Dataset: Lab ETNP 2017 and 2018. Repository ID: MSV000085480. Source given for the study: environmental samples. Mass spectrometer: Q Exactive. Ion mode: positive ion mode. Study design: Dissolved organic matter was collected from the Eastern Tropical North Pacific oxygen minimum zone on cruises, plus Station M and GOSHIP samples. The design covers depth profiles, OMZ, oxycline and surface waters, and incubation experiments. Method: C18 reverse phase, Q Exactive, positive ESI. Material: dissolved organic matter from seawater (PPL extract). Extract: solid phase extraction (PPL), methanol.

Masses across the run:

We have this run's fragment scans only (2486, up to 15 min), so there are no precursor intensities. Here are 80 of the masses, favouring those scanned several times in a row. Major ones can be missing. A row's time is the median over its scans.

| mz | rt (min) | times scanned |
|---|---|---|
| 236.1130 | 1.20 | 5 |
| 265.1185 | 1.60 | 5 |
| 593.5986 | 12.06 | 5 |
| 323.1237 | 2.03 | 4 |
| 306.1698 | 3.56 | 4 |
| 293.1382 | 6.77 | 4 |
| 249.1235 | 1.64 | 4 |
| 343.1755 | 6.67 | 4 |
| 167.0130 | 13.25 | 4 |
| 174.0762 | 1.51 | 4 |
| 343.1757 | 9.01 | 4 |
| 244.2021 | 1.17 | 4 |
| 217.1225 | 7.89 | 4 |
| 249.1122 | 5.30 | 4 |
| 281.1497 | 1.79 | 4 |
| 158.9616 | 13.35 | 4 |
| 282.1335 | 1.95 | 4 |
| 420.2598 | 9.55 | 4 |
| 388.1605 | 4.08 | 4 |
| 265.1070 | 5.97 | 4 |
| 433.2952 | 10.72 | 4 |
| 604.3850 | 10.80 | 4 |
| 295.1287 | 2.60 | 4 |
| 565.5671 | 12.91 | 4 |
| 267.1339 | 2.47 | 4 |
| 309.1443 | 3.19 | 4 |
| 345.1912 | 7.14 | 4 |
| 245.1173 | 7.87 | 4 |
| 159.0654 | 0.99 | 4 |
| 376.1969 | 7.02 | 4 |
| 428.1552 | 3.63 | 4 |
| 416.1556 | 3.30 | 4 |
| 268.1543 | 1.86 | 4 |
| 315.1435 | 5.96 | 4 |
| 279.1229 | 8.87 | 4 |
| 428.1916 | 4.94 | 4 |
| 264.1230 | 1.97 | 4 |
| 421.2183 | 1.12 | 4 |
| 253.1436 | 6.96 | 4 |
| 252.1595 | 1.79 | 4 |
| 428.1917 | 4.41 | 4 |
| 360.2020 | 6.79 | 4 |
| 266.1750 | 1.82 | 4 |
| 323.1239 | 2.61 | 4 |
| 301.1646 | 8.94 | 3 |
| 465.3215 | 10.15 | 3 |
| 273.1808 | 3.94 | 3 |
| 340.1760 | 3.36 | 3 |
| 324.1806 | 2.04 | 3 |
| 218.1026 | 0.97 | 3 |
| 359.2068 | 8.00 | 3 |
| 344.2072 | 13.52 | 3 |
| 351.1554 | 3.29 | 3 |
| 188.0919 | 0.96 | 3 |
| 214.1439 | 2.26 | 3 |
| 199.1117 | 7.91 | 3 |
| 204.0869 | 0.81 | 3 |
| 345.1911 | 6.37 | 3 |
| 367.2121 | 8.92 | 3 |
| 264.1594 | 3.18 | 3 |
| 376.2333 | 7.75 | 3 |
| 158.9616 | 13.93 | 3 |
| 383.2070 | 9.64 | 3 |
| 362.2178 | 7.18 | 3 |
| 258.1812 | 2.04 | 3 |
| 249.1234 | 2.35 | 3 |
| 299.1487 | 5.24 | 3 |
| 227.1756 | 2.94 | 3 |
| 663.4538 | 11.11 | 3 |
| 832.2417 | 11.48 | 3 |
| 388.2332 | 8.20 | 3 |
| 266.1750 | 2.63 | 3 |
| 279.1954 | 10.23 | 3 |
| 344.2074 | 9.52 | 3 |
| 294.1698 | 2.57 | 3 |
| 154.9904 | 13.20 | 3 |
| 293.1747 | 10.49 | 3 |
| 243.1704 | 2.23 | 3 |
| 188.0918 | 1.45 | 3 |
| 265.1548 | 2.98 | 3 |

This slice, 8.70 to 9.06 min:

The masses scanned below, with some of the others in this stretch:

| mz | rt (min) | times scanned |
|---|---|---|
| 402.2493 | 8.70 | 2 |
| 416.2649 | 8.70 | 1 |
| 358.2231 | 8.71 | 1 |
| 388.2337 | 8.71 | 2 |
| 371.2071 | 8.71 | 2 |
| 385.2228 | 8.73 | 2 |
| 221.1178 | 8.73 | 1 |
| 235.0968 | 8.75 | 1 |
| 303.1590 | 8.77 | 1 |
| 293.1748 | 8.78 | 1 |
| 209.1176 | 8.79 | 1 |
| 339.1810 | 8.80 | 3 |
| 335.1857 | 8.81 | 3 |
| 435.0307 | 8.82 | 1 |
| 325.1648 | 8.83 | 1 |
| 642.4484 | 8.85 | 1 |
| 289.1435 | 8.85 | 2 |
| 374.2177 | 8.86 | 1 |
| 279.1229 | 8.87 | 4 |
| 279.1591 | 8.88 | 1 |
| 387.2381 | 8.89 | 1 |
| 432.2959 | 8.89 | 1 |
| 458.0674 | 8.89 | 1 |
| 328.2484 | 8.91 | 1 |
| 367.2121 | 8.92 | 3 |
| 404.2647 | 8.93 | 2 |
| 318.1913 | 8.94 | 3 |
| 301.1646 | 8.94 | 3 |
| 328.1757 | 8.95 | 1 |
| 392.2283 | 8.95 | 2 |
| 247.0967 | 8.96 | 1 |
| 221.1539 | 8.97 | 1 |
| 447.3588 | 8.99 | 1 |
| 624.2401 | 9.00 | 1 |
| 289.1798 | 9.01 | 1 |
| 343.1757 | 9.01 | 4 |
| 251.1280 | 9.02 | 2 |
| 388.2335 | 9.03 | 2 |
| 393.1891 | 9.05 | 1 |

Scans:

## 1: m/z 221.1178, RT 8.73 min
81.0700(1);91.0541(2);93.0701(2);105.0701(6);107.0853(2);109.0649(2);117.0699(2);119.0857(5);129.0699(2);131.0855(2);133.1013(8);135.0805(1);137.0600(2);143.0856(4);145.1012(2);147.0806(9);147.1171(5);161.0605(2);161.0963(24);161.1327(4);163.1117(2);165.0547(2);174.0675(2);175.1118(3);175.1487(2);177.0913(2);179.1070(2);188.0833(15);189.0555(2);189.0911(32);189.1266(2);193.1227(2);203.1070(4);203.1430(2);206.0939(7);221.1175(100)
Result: Ion formula C13H17O3+; adduct and structure open.
Peaks:
  81.0700 C6H9+
  91.0541 C7H7+
  93.0701 C7H9+
  105.0701 C8H9+
  107.0853 C8H11+
  109.0649 C7H9O+
  117.0699 C9H9+
  119.0857 C9H11+
  129.0699 C10H9+
  131.0855 C10H11+
  133.1013 C10H13+
  135.0805 C9H11O+
  137.0600 C8H9O2+
  143.0856 C11H11+
  147.0806 C10H11O+
  147.1171 C11H15+
  161.0605 C10H9O2+
  161.0963 C11H13O+
  163.1117 C11H15O+
  165.0547 C9H9O3+
  175.1118 C12H15O+
  177.0913 C11H13O2+
  179.1070 C11H15O2+
  188.0833 C12H12O2+•
  189.0911 C12H13O2+
  193.1227 C12H17O2+
  203.1070 C13H15O2+
  206.0939 C12H14O3+•
  221.1175 C13H17O3+ (precursor)

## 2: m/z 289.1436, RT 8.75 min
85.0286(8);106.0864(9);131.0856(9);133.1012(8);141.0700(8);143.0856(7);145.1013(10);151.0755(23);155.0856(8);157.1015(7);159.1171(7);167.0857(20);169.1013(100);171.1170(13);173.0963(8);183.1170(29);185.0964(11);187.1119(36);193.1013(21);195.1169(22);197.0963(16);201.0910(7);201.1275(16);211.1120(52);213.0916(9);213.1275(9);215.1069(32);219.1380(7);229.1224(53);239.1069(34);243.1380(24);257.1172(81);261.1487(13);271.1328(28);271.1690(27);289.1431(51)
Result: Ion formula C17H21O4+; adduct and structure open.
Peaks:
  85.0286 C4H5O2+
  131.0856 C10H11+
  133.1012 C10H13+
  141.0700 C11H9+
  143.0856 C11H11+
  151.0755 C9H11O2+
  155.0856 C12H11+
  157.1015 C12H13+
  159.1171 C12H15+
  167.0857 C13H11+
  169.1013 C13H13+
  171.1170 C13H15+
  173.0963 C12H13O+
  183.1170 C14H15+
  185.0964 C13H13O+
  187.1119 C13H15O+
  193.1013 C15H13+
  195.1169 C15H15+
  197.0963 C14H13O+
  201.0910 C13H13O2+
  201.1275 C14H17O+
  211.1120 C15H15O+
  213.0916 C14H13O2+
  213.1275 C15H17O+
  215.1069 C14H15O2+
  219.1380 C14H19O2+
  229.1224 C15H17O2+
  239.1069 C16H15O2+
  243.1380 C16H19O2+
  257.1172 C16H17O3+
  261.1487 C16H21O3+
  271.1328 C17H19O3+
  289.1431 C17H21O4+ (precursor)

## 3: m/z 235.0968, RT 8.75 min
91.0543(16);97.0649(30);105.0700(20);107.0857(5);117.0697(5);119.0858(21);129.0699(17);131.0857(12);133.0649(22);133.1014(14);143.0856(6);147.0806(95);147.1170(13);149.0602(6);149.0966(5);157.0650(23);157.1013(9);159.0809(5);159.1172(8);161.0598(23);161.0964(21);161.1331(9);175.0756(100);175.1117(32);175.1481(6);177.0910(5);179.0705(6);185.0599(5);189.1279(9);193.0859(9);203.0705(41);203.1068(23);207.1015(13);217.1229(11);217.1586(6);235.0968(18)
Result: Ion formula C13H15O4+; adduct and structure open.
Peaks:
  91.0543 C7H7+
  97.0649 C6H9O+
  105.0700 C8H9+
  107.0857 C8H11+
  117.0697 C9H9+
  119.0858 C9H11+
  129.0699 C10H9+
  131.0857 C10H11+
  133.0649 C9H9O+
  133.1014 C10H13+
  143.0856 C11H11+
  147.0806 C10H11O+
  147.1170 C11H15+
  149.0602 C9H9O2+
  149.0966 C10H13O+
  157.0650 C11H9O+
  157.1013 C12H13+
  159.0809 C11H11O+
  161.0598 C10H9O2+
  161.0964 C11H13O+
  175.0756 C11H11O2+
  177.0910 C11H13O2+
  179.0705 C10H11O3+
  185.0599 C12H9O2+
  193.0859 C11H13O3+
  203.0705 C12H11O3+
  207.1015 C12H15O3+
  235.0968 C13H15O4+ (precursor)

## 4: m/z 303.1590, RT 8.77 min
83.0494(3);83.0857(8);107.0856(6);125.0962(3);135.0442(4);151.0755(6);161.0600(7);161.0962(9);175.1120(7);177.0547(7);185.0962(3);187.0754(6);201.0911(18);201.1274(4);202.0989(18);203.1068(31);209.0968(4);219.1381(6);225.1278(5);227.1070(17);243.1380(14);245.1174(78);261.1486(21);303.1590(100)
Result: Ion formula C18H23O4+; adduct and structure open.
Peaks:
  83.0494 C5H7O+
  83.0857 C6H11+
  107.0856 C8H11+
  125.0962 C8H13O+
  135.0442 C8H7O2+
  151.0755 C9H11O2+
  161.0600 C10H9O2+
  161.0962 C11H13O+
  175.1120 C12H15O+
  177.0547 C10H9O3+
  185.0962 C13H13O+
  187.0754 C12H11O2+
  201.0911 C13H13O2+
  201.1274 C14H17O+
  202.0989 C13H14O2+•
  203.1068 C13H15O2+
  209.0968 C15H13O+
  219.1381 C14H19O2+
  225.1278 C16H17O+
  227.1070 C15H15O2+
  243.1380 C16H19O2+
  245.1174 C15H17O3+
  261.1486 C16H21O3+
  303.1590 C18H23O4+ (precursor)

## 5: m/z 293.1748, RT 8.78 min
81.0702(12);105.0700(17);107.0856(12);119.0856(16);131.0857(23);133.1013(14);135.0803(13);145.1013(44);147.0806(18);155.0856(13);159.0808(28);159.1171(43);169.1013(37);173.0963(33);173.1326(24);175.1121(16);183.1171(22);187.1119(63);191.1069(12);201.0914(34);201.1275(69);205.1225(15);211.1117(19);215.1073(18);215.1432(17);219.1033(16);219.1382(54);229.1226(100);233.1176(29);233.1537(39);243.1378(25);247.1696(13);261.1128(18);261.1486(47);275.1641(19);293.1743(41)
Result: Ion formula C17H25O4+; adduct and structure open.
Peaks:
  81.0702 C6H9+
  105.0700 C8H9+
  107.0856 C8H11+
  119.0856 C9H11+
  131.0857 C10H11+
  133.1013 C10H13+
  135.0803 C9H11O+
  147.0806 C10H11O+
  155.0856 C12H11+
  159.0808 C11H11O+
  159.1171 C12H15+
  173.0963 C12H13O+
  173.1326 C13H17+
  175.1121 C12H15O+
  183.1171 C14H15+
  187.1119 C13H15O+
  191.1069 C12H15O2+
  201.1275 C14H17O+
  205.1225 C13H17O2+
  211.1117 C15H15O+
  215.1073 C14H15O2+
  215.1432 C15H19O+
  219.1382 C14H19O2+
  229.1226 C15H17O2+
  233.1176 C14H17O3+
  233.1537 C15H21O2+
  243.1378 C16H19O2+
  247.1696 C16H23O2+
  261.1486 C16H21O3+
  275.1641 C17H23O3+
  293.1743 C17H25O4+ (precursor)

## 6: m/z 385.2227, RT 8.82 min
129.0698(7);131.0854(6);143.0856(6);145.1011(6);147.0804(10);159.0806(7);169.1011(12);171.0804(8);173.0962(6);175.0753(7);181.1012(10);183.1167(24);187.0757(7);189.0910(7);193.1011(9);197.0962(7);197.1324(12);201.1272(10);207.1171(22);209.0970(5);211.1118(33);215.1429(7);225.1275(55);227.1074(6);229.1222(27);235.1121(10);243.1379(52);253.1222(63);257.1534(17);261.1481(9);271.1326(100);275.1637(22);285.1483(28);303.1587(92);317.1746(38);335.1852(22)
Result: Best ion formula, uncertain: C20H33O7+.
Peaks:
  129.0698 C10H9+
  131.0854 C10H11+
  143.0856 C11H11+
  147.0804 C10H11O+
  159.0806 C11H11O+
  169.1011 C13H13+
  171.0804 C12H11O+
  173.0962 C12H13O+
  175.0753 C11H11O2+
  181.1012 C14H13+
  183.1167 C14H15+
  187.0757 C12H11O2+
  189.0910 C12H13O2+
  193.1011 C15H13+
  197.0962 C14H13O+
  197.1324 C15H17+
  201.1272 C14H17O+
  207.1171 C16H15+
  209.0970 C15H13O+
  211.1118 C15H15O+
  253.1222 C17H17O2+
  257.1534 C17H21O2+
  271.1326 C17H19O3+
  275.1637 C17H23O3+
  285.1483 C18H21O3+
  303.1587 C18H23O4+
  317.1746 C19H25O4+
  335.1852 C19H27O5+

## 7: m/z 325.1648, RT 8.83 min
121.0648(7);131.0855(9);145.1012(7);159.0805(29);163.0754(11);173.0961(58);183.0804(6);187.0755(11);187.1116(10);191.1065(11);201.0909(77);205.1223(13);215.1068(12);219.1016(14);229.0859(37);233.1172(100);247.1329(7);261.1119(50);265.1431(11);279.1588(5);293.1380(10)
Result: Ion formula C17H25O6+; adduct and structure open.
Peaks:
  121.0648 C8H9O+
  131.0855 C10H11+
  159.0805 C11H11O+
  163.0754 C10H11O2+
  173.0961 C12H13O+
  187.1116 C13H15O+
  191.1065 C12H15O2+
  205.1223 C13H17O2+
  215.1068 C14H15O2+
  219.1016 C13H15O3+
  229.0859 C14H13O3+
  233.1172 C14H17O3+
  247.1329 C15H19O3+
  261.1119 C15H17O4+
  265.1431 C15H21O4+
  279.1588 C16H23O4+
  293.1380 C16H21O5+

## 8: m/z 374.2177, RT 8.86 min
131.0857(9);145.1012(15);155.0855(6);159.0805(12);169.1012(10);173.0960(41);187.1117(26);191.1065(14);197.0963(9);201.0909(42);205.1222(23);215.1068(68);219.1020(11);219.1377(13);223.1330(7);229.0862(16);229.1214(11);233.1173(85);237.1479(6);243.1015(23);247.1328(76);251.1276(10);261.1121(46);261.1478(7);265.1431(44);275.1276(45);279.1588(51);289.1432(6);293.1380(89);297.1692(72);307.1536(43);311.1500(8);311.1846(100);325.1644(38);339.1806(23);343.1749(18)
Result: Ion C18H32NO7+, likely [M+NH4]+ of C18H28O7; structure open.
Peaks:
  131.0857 C10H11+
  155.0855 C12H11+
  159.0805 C11H11O+
  169.1012 C13H13+
  173.0960 C12H13O+
  187.1117 C13H15O+
  191.1065 C12H15O2+
  197.0963 C14H13O+
  201.0909 C13H13O2+
  205.1222 C13H17O2+
  223.1330 C13H19O3+
  229.1214 C15H17O2+
  237.1479 C14H21O3+
  243.1015 C15H15O3+
  247.1328 C15H19O3+
  261.1121 C15H17O4+
  261.1478 C16H21O3+
  265.1431 C15H21O4+
  275.1276 C16H19O4+
  279.1588 C16H23O4+
  289.1432 C17H21O4+
  293.1380 C16H21O5+
  297.1692 C16H25O5+
  307.1536 C17H23O5+
  311.1500 C16H23O6+
  311.1846 C17H27O5+
  325.1644 C17H25O6+
  339.1806 C18H27O6+
  343.1749 C17H27O7+

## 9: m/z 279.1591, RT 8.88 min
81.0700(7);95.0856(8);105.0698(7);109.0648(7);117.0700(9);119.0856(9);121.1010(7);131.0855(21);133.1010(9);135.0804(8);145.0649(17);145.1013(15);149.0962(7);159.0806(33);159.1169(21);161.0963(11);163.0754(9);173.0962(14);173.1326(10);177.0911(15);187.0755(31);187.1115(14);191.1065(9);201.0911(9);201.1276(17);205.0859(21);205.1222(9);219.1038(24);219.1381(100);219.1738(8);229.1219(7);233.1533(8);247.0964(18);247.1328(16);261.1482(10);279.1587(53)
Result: Ion formula C16H23O4+; adduct and structure open.
Peaks:
  81.0700 C6H9+
  95.0856 C7H11+
  105.0698 C8H9+
  109.0648 C7H9O+
  117.0700 C9H9+
  119.0856 C9H11+
  121.1010 C9H13+
  131.0855 C10H11+
  133.1010 C10H13+
  135.0804 C9H11O+
  145.0649 C10H9O+
  149.0962 C10H13O+
  159.0806 C11H11O+
  159.1169 C12H15+
  161.0963 C11H13O+
  163.0754 C10H11O2+
  173.0962 C12H13O+
  173.1326 C13H17+
  177.0911 C11H13O2+
  187.1115 C13H15O+
  191.1065 C12H15O2+
  201.0911 C13H13O2+
  201.1276 C14H17O+
  205.0859 C12H13O3+
  205.1222 C13H17O2+
  219.1381 C14H19O2+
  229.1219 C15H17O2+
  233.1533 C15H21O2+
  247.1328 C15H19O3+
  261.1482 C16H21O3+
  279.1587 C16H23O4+ (precursor)

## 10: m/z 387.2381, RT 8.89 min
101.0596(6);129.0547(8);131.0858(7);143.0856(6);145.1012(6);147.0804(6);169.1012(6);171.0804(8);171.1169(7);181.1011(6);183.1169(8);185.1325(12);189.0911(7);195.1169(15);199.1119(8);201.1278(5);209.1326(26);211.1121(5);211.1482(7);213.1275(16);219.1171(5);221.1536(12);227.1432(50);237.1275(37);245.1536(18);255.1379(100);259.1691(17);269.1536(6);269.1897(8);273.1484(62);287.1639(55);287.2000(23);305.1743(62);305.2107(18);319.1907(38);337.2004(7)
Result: Best ion formula, uncertain: C20H35O7+.
Peaks:
  101.0596 C5H9O2+
  129.0547 C6H9O3+
  131.0858 C10H11+
  143.0856 C11H11+
  147.0804 C10H11O+
  169.1012 C13H13+
  171.0804 C12H11O+
  171.1169 C13H15+
  181.1011 C14H13+
  183.1169 C14H15+
  185.1325 C14H17+
  189.0911 C12H13O2+
  195.1169 C15H15+
  199.1119 C14H15O+
  201.1278 C14H17O+
  209.1326 C16H17+
  211.1121 C15H15O+
  211.1482 C16H19+
  221.1536 C14H21O2+
  255.1379 C17H19O2+
  259.1691 C17H23O2+
  269.1536 C18H21O2+
  269.1897 C19H25O+
  273.1484 C17H21O3+
  287.1639 C18H23O3+
  287.2000 C19H27O2+
  305.1743 C18H25O4+
  305.2107 C19H29O3+
  319.1907 C19H27O4+
  337.2004 C19H29O5+

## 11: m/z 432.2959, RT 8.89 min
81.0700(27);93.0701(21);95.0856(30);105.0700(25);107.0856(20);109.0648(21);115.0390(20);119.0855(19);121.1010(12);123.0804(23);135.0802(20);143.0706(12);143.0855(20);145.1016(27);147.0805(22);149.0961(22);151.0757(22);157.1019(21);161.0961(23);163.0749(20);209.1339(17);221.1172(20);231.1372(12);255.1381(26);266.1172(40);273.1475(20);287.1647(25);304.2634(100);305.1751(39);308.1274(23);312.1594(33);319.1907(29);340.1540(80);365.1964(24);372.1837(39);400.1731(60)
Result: Best ion formula, uncertain: C22H42NO7+.
Peaks:
  81.0700 C6H9+
  93.0701 C7H9+
  95.0856 C7H11+
  105.0700 C8H9+
  107.0856 C8H11+
  109.0648 C7H9O+
  115.0390 C5H7O3+
  119.0855 C9H11+
  121.1010 C9H13+
  123.0804 C8H11O+
  135.0802 C9H11O+
  143.0706 C7H11O3+
  143.0855 C11H11+
  147.0805 C10H11O+
  149.0961 C10H13O+
  151.0757 C9H11O2+
  157.1019 C12H13+
  161.0961 C11H13O+
  163.0749 C10H11O2+
  221.1172 C13H17O3+
  231.1372 C15H19O2+
  304.2634 C20H34NO+
  319.1907 C19H27O4+

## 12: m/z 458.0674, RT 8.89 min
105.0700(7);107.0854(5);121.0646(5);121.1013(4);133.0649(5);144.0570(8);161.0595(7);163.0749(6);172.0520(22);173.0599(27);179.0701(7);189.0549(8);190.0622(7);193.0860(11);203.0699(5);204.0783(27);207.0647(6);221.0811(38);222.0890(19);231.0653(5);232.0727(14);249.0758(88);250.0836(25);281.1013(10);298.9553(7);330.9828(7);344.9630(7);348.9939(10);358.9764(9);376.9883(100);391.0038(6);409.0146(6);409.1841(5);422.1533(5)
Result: Small ions: 105.0700 C8H9+. Candidate ion formulas, none certain: C19H21ClNO8S+, score 0.17. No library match.

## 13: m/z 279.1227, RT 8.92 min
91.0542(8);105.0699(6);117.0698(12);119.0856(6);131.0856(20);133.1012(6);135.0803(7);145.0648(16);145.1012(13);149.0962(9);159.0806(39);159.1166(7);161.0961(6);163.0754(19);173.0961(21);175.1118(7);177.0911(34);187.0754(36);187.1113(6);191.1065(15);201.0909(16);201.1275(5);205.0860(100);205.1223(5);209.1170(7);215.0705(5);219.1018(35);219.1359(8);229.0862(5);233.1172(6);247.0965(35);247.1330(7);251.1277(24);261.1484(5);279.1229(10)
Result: Ion formula C15H19O5+; adduct and structure open.
Peaks:
  91.0542 C7H7+
  105.0699 C8H9+
  117.0698 C9H9+
  119.0856 C9H11+
  131.0856 C10H11+
  133.1012 C10H13+
  135.0803 C9H11O+
  145.0648 C10H9O+
  149.0962 C10H13O+
  159.0806 C11H11O+
  159.1166 C12H15+
  161.0961 C11H13O+
  163.0754 C10H11O2+
  173.0961 C12H13O+
  175.1118 C12H15O+
  177.0911 C11H13O2+
  187.0754 C12H11O2+
  187.1113 C13H15O+
  191.1065 C12H15O2+
  201.0909 C13H13O2+
  201.1275 C14H17O+
  205.0860 C12H13O3+
  205.1223 C13H17O2+
  209.1170 C12H17O3+
  215.0705 C13H11O3+
  219.1018 C13H15O3+
  229.0862 C14H13O3+
  233.1172 C14H17O3+
  247.0965 C14H15O4+
  251.1277 C14H19O4+
  279.1229 C15H19O5+ (precursor)

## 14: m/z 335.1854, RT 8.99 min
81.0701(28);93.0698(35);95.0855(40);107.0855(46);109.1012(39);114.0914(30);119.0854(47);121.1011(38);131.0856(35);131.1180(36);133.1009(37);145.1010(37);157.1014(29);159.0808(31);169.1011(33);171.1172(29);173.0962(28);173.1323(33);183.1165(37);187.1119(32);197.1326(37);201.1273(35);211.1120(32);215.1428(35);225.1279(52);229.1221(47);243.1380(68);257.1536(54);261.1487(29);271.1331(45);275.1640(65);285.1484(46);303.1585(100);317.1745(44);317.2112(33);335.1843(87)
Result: Ion formula C19H27O5+; adduct and structure open.
Peaks:
  81.0701 C6H9+
  93.0698 C7H9+
  95.0855 C7H11+
  107.0855 C8H11+
  109.1012 C8H13+
  119.0854 C9H11+
  121.1011 C9H13+
  131.0856 C10H11+
  133.1009 C10H13+
  157.1014 C12H13+
  159.0808 C11H11O+
  169.1011 C13H13+
  171.1172 C13H15+
  173.0962 C12H13O+
  173.1323 C13H17+
  183.1165 C14H15+
  187.1119 C13H15O+
  197.1326 C15H17+
  201.1273 C14H17O+
  215.1428 C15H19O+
  225.1279 C16H17O+
  229.1221 C15H17O2+
  243.1380 C16H19O2+
  257.1536 C17H21O2+
  261.1487 C16H21O3+
  271.1331 C17H19O3+
  275.1640 C17H23O3+
  285.1484 C18H21O3+
  303.1585 C18H23O4+
  317.1745 C19H25O4+
  335.1843 C19H27O5+ (precursor)

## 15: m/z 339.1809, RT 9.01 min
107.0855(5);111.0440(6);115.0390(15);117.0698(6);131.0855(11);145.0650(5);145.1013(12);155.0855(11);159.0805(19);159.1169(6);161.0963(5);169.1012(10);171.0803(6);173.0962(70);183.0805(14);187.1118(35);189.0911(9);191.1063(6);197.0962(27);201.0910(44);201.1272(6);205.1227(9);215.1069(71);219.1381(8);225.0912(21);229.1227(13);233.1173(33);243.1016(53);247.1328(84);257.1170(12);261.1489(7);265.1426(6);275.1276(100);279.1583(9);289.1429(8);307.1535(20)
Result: Ion C18H27O6+, likely [M+H]+ of C18H26O6; structure open.
Peaks:
  107.0855 C8H11+
  111.0440 C6H7O2+
  115.0390 C5H7O3+
  117.0698 C9H9+
  131.0855 C10H11+
  145.0650 C10H9O+
  155.0855 C12H11+
  159.0805 C11H11O+
  159.1169 C12H15+
  161.0963 C11H13O+
  169.1012 C13H13+
  171.0803 C12H11O+
  173.0962 C12H13O+
  183.0805 C13H11O+
  187.1118 C13H15O+
  189.0911 C12H13O2+
  191.1063 C12H15O2+
  201.1272 C14H17O+
  205.1227 C13H17O2+
  219.1381 C14H19O2+
  225.0912 C15H13O2+
  229.1227 C15H17O2+
  233.1173 C14H17O3+
  243.1016 C15H15O3+
  247.1328 C15H19O3+
  257.1170 C16H17O3+
  261.1489 C16H21O3+
  265.1426 C15H21O4+
  275.1276 C16H19O4+
  279.1583 C16H23O4+
  289.1429 C17H21O4+
  307.1535 C17H23O5+

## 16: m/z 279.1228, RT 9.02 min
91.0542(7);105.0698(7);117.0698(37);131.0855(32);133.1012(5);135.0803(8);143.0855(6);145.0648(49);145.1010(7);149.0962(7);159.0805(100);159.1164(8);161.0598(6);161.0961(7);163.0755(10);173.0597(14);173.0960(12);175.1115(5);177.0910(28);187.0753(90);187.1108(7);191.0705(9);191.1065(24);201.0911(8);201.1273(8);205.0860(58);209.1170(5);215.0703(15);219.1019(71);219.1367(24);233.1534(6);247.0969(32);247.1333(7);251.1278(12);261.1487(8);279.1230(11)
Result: Ion formula C15H19O5+; adduct and structure open.
Peaks:
  91.0542 C7H7+
  105.0698 C8H9+
  117.0698 C9H9+
  131.0855 C10H11+
  133.1012 C10H13+
  135.0803 C9H11O+
  143.0855 C11H11+
  145.0648 C10H9O+
  149.0962 C10H13O+
  159.0805 C11H11O+
  159.1164 C12H15+
  161.0598 C10H9O2+
  161.0961 C11H13O+
  163.0755 C10H11O2+
  173.0597 C11H9O2+
  173.0960 C12H13O+
  175.1115 C12H15O+
  177.0910 C11H13O2+
  187.0753 C12H11O2+
  191.0705 C11H11O3+
  191.1065 C12H15O2+
  201.0911 C13H13O2+
  201.1273 C14H17O+
  205.0860 C12H13O3+
  209.1170 C12H17O3+
  215.0703 C13H11O3+
  219.1019 C13H15O3+
  247.0969 C14H15O4+
  251.1278 C14H19O4+
  279.1230 C15H19O5+ (precursor)

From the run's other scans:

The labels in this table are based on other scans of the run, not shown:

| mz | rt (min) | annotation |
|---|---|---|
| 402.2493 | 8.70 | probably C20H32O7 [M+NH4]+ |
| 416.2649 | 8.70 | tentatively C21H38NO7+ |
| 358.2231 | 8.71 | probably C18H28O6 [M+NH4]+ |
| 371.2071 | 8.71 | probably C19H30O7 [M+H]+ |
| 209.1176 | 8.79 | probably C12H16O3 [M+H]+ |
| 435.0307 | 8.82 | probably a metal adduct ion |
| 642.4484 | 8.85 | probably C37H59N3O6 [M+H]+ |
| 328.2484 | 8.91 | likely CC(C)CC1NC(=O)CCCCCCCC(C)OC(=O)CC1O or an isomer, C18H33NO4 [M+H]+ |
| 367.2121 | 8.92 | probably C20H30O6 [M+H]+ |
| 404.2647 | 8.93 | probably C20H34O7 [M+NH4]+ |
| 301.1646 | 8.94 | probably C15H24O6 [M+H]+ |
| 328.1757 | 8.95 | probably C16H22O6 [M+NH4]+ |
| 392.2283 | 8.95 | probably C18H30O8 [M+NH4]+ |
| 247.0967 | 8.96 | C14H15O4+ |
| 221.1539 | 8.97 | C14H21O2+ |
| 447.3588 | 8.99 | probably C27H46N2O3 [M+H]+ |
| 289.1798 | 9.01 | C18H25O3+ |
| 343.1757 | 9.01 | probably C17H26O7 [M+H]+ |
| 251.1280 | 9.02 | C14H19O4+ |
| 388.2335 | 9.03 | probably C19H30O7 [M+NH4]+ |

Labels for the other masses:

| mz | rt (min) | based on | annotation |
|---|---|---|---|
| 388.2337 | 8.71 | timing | probably [M+NH4]+ of the molecule that gives 371.2071 (C19H30O7) |
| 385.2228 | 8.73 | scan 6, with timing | probably [M+H]+ of the molecule that gives 402.2493 (C20H32O7) |
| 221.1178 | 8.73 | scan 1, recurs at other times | C13H17O3+ (perhaps background, or a peak's tail) |
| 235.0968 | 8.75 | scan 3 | C13H15O4+ |
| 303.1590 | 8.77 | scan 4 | C18H23O4+ |
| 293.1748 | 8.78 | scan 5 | C17H25O4+ |
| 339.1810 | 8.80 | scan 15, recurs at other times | probably C18H26O6 [M+H]+ (perhaps background, or a peak's tail) |
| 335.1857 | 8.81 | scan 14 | C19H27O5+ |
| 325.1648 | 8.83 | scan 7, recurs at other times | C17H25O6+ (perhaps background, or a peak's tail) |
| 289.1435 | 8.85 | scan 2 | C17H21O4+ |
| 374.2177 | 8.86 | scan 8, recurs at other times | probably C18H28O7 [M+NH4]+ (perhaps background, or a peak's tail) |
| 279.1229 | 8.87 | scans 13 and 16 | C15H19O5+ |
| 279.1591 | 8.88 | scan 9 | C16H23O4+ |
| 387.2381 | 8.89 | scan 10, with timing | probably [M+H]+ of the molecule that gives 404.2647 (C20H34O7) |
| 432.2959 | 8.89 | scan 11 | tentatively C22H42NO7+ |
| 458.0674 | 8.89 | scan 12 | not assigned |
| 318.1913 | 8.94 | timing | probably [M+NH4]+ of the molecule that gives 301.1646 (C15H24O6) |
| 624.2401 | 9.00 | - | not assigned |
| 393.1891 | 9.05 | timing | probably [M+Na]+ of the molecule that gives 388.2335 (C19H30O7) |

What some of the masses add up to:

- At 8.70 min, 2 masses probably come from one molecule, C20H32O7: 402.2493 [M+NH4]+ and 385.2228 [M+H]+.
- At 8.71 min, 2 masses probably come from one molecule, C19H30O7: 371.2071 [M+H]+ and 388.2337 [M+NH4]+.
- At 8.93 min, 2 masses probably come from one molecule, C20H34O7: 404.2647 [M+NH4]+ and 387.2381 [M+H]+.
- At 8.94 min, 2 masses probably come from one molecule, C15H24O6: 301.1646 [M+H]+ and 318.1913 [M+NH4]+.
- At 9.03 min, 2 masses probably come from one molecule, C19H30O7: 388.2335 [M+NH4]+ and 393.1891 [M+Na]+.